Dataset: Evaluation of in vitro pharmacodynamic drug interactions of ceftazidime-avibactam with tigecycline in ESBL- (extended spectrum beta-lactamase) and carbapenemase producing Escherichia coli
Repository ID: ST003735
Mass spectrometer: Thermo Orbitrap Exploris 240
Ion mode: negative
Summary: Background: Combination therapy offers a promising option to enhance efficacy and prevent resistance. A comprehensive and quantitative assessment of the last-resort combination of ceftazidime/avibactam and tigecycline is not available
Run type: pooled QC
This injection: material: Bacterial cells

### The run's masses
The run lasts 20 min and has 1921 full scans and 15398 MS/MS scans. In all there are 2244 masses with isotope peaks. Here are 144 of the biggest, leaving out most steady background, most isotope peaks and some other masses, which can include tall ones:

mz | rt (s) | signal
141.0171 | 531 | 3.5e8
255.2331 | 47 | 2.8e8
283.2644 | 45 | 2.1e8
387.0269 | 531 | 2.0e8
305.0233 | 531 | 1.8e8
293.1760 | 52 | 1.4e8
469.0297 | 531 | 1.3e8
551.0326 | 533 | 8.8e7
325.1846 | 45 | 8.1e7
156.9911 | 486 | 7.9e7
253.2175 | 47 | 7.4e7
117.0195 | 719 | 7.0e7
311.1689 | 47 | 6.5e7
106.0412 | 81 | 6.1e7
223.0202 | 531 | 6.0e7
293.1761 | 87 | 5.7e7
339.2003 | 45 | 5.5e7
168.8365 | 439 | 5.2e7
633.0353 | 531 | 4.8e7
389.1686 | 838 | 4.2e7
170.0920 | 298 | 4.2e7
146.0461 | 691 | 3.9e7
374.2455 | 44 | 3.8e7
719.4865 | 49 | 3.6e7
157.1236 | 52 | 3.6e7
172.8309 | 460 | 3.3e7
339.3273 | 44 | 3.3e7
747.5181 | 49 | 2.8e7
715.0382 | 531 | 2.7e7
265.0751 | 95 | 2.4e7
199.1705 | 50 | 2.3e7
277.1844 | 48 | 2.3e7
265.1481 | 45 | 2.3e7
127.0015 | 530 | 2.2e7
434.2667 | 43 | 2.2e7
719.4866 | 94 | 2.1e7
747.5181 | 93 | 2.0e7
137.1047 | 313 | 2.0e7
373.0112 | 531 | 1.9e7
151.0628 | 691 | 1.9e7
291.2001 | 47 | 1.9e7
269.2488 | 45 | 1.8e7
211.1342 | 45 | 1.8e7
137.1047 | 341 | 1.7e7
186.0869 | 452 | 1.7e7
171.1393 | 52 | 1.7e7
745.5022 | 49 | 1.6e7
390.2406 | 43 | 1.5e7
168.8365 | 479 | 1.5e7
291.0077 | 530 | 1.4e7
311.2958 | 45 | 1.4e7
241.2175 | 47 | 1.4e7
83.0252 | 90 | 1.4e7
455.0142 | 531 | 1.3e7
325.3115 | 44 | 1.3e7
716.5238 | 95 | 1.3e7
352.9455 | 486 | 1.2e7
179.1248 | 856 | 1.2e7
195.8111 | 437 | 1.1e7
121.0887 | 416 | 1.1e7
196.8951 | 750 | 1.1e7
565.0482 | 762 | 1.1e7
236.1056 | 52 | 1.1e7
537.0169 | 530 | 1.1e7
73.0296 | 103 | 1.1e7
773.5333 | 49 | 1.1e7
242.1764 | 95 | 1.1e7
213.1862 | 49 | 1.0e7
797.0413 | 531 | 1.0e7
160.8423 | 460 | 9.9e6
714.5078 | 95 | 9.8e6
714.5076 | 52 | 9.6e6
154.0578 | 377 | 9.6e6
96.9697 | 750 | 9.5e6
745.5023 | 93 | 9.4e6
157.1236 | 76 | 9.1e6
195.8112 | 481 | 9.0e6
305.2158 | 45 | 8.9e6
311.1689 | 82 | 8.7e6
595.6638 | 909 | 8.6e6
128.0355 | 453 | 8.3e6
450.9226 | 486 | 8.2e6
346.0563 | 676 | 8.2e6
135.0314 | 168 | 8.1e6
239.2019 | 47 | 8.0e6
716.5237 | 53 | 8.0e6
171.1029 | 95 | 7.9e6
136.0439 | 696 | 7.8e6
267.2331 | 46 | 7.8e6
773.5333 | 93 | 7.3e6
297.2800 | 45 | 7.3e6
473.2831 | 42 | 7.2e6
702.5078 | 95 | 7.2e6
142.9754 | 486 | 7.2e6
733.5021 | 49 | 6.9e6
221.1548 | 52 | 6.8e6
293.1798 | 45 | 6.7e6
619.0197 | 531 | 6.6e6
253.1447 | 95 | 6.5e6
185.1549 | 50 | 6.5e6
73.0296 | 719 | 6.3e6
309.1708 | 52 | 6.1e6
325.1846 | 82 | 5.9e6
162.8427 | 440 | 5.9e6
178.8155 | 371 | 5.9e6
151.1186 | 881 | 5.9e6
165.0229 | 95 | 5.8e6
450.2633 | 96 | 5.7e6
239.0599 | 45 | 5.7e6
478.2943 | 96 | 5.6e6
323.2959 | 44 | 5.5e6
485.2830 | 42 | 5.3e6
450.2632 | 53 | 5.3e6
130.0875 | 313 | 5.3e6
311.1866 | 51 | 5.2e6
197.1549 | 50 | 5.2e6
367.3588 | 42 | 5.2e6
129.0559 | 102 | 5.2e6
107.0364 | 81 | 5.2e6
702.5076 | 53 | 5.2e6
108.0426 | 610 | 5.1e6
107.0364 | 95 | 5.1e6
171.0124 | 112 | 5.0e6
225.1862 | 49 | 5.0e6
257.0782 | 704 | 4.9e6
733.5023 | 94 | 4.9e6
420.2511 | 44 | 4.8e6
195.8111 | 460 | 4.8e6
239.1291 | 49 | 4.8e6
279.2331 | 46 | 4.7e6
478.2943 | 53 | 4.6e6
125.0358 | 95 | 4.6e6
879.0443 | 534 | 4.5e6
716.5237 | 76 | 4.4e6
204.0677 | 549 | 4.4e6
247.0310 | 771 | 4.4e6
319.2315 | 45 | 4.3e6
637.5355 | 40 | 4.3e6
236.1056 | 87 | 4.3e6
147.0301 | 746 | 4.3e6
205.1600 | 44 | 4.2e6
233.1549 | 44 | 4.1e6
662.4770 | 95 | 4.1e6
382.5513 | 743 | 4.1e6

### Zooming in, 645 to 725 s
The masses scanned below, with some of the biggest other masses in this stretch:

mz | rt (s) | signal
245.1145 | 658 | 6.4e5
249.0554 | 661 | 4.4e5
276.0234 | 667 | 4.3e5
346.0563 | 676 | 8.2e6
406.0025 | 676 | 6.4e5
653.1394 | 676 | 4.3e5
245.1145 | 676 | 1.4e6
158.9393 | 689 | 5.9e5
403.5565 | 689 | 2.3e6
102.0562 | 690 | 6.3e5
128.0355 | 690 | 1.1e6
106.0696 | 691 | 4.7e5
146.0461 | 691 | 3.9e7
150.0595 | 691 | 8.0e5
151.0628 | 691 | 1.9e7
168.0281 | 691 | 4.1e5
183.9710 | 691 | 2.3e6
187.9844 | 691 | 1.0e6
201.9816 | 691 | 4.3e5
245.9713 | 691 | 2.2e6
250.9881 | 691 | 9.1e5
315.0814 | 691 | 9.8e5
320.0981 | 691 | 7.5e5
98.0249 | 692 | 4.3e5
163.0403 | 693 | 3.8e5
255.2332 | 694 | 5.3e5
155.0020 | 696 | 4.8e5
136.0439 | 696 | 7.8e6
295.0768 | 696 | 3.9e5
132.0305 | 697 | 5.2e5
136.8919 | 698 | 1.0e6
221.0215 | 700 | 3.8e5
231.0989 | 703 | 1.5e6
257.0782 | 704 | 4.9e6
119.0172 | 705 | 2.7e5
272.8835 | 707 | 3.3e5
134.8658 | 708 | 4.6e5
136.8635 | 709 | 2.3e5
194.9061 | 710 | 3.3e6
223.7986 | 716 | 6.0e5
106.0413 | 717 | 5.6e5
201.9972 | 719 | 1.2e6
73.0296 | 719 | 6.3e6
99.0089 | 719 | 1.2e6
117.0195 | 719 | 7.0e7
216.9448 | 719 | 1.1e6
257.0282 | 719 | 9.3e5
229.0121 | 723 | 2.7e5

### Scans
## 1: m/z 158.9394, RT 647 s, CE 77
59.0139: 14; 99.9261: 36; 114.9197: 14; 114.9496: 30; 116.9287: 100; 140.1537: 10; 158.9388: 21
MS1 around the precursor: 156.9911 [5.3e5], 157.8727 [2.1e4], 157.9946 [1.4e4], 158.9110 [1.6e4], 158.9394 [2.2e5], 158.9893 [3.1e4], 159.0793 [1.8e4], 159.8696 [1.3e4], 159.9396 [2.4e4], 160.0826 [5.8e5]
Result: Reads as inorganic or metal-containing ion.

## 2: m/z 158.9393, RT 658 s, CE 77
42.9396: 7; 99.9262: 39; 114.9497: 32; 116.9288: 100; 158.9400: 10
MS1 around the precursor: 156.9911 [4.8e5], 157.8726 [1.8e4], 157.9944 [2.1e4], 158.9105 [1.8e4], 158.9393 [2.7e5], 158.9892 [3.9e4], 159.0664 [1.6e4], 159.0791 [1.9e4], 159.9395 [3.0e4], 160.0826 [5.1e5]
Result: Reads as metal adduct ion.

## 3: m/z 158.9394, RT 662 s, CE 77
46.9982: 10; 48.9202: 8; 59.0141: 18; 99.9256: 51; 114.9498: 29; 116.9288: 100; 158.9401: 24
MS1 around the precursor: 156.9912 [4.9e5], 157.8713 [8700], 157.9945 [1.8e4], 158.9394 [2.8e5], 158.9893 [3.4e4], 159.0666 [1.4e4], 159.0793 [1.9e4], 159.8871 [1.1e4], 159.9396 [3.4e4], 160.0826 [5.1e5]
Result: Reads as inorganic or metal-containing ion.

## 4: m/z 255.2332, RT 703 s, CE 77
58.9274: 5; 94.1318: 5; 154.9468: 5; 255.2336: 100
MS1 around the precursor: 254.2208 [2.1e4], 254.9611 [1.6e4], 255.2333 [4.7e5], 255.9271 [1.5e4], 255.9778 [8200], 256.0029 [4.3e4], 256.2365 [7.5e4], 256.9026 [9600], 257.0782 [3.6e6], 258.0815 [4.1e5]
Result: Composition C16H31O2-; not identified further.

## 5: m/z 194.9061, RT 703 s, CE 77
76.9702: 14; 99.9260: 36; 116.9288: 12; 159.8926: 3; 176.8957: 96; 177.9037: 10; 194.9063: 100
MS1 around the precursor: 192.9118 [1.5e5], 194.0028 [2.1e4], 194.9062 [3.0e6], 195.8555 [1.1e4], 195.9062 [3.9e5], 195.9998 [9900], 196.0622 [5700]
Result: Reads as inorganic or metal-containing ion.

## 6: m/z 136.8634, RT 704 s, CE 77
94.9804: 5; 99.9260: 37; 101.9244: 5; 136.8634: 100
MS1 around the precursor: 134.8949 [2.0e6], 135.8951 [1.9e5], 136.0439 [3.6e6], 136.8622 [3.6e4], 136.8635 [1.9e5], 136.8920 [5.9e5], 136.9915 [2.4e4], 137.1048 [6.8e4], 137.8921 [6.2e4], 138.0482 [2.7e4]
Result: Reads as inorganic or metal-containing ion. A better scan would help confirm this. The spectrum may be mixed.

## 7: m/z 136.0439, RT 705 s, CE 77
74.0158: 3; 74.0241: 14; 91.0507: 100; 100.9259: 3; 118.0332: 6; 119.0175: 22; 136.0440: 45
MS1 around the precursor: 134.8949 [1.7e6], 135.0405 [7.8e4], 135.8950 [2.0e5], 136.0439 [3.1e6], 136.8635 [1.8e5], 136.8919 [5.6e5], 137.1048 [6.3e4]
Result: Best ion formula, uncertain: C4H10NO2S-. Some main peaks are unassigned, so the spectrum may be mixed.

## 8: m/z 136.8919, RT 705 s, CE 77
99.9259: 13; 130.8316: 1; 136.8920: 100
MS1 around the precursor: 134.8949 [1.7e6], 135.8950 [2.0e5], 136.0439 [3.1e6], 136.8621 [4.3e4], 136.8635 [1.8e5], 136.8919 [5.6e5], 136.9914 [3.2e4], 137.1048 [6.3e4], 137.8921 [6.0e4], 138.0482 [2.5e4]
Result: Reads as inorganic or metal-containing ion. A better scan would help confirm this.

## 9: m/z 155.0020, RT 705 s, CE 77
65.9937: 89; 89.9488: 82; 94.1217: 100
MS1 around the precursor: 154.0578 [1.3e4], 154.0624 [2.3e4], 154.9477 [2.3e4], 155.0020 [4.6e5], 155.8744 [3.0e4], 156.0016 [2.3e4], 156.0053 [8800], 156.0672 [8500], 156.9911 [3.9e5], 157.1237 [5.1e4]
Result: Best ion formula, uncertain: C3H7O5S-. A better scan would help confirm this. Some main peaks are unassigned, so the spectrum may be mixed.

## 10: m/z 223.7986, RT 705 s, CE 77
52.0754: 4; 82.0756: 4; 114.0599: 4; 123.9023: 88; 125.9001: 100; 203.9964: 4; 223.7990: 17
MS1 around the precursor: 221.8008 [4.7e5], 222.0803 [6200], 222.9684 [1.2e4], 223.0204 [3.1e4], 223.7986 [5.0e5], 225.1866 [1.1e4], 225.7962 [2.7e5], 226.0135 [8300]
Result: Reads as inorganic or metal-containing ion. A better scan would help confirm this.

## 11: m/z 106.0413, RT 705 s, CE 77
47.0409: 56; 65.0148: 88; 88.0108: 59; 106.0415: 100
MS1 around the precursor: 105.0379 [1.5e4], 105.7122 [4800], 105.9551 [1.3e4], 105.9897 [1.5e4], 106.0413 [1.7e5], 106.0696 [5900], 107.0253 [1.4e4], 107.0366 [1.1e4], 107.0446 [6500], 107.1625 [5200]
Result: C5H4N3-; most likely C5H5N3 as [M-H]-. No structure assigned.

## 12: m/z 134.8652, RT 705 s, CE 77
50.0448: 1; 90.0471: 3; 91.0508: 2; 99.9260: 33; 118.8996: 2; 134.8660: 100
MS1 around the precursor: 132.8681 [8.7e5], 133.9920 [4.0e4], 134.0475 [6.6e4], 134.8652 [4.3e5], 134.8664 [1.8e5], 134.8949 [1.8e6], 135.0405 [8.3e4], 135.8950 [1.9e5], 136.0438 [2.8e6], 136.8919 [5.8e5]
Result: Reads as inorganic or metal-containing ion. The spectrum may be mixed.

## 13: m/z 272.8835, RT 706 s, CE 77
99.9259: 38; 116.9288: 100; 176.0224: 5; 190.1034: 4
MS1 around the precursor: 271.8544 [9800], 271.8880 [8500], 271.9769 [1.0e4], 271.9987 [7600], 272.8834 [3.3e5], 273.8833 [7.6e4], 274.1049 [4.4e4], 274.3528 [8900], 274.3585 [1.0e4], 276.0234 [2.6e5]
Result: Reads as inorganic or metal-containing ion.

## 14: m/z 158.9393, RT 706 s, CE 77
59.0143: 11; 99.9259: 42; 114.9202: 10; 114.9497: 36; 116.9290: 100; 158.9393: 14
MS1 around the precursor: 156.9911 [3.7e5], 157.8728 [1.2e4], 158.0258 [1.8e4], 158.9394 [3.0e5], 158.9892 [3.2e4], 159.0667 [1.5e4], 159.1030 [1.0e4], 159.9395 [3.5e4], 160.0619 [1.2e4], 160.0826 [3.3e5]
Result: Reads as inorganic or metal-containing ion.

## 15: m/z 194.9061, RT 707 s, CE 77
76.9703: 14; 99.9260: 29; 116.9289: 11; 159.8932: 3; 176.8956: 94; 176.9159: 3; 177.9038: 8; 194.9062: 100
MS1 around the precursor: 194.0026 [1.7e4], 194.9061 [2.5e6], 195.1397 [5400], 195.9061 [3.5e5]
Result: Reads as inorganic or metal-containing ion.

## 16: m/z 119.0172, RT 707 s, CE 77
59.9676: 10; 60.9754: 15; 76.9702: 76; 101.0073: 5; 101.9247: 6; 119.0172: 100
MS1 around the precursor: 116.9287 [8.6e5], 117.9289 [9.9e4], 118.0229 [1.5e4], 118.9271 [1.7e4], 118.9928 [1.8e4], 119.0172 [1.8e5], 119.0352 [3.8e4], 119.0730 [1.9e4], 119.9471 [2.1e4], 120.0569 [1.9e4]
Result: Best ion formula, uncertain: C4H7O2S-.
Peak assignments: 60.9754 CHOS- (loss of C3H6O); 76.9702 CHO2S- (loss of C3H6); 101.0073 C4H5OS- (loss of H2O); 119.0172 C4H7O2S- precursor

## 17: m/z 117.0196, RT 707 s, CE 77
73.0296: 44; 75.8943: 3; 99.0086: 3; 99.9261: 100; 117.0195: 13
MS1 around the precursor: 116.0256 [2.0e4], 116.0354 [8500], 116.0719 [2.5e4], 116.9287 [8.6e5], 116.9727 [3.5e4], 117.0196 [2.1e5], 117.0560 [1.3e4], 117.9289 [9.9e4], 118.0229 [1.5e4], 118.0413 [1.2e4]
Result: Composition C4H5O4-; not identified further. The spectrum may be mixed.

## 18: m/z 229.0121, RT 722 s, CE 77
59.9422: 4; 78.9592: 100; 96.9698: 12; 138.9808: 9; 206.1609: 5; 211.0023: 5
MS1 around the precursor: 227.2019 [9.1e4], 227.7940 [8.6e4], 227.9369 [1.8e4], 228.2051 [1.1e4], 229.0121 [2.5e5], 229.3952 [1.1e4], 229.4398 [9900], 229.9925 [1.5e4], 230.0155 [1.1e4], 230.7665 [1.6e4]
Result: Composition C5H10O8P-; not identified further.
Peak assignments: 78.9592 O3P-; 96.9698 H2O4P-; 138.9808 C2H4O5P- (loss of C3H6O3); 211.0023 C5H8O7P- (loss of H2O)

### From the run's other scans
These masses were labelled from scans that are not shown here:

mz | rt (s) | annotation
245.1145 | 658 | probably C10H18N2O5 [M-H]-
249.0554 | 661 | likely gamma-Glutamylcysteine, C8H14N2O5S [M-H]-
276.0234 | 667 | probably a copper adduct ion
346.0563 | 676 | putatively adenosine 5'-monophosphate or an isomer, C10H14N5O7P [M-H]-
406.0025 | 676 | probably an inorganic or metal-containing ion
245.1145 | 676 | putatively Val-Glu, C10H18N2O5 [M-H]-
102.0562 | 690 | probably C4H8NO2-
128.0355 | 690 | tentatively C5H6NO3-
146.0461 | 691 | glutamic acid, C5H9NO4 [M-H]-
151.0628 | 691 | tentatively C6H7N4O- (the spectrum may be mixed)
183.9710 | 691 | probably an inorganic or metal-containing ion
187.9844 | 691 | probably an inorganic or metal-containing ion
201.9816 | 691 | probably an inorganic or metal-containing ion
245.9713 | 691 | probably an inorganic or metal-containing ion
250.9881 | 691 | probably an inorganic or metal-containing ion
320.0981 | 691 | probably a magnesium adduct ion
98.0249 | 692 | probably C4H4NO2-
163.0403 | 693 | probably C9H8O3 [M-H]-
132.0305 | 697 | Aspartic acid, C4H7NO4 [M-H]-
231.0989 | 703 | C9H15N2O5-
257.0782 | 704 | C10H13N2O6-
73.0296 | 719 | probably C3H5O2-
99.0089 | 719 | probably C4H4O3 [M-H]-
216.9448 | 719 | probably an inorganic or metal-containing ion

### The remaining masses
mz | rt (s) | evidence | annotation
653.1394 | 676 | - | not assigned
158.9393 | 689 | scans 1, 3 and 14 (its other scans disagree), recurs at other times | probably an inorganic or metal-containing ion (perhaps background, or a peak's tail)
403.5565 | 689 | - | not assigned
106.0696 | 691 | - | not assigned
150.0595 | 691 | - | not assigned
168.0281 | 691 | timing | probably [M+Na-2H]- of the molecule that gives 146.0461 (glutamic acid)
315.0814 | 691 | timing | probably [2M+Na-2H]- of the molecule that gives 146.0461 (glutamic acid)
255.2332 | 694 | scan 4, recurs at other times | probably C16H31O2- (perhaps background, or a peak's tail)
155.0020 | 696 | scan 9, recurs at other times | tentatively C3H7O5S- (the spectrum may be mixed) (perhaps background, or a peak's tail)
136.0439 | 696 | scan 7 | tentatively C4H10NO2S- (the spectrum may be mixed)
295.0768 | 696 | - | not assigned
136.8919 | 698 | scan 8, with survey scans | probably an isotope peak of 134.8949
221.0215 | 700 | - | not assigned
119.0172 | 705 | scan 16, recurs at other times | tentatively C4H7O2S- (perhaps background, or a peak's tail)
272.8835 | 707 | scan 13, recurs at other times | probably an inorganic or metal-containing ion (perhaps background, or a peak's tail)
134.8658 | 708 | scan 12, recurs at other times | probably an inorganic or metal-containing ion (perhaps background, or a peak's tail)
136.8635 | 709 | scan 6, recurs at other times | probably an inorganic or metal-containing ion (perhaps background, or a peak's tail)
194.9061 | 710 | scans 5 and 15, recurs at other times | probably an inorganic or metal-containing ion (perhaps background, or a peak's tail)
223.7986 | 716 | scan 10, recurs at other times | probably an inorganic or metal-containing ion (perhaps background, or a peak's tail)
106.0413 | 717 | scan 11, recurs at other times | probably C5H5N3 [M-H]- (perhaps background, or a peak's tail)
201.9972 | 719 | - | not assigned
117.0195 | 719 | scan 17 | probably C4H5O4- (the spectrum may be mixed)
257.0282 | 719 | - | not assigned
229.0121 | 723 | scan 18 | C5H10O8P-

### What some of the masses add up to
- At 691 s, 3 masses probably come from one molecule, glutamic acid (C5H9NO4): 146.0461 [M-H]-, 168.0281 [M+Na-2H]- and 315.0814 [2M+Na-2H]-.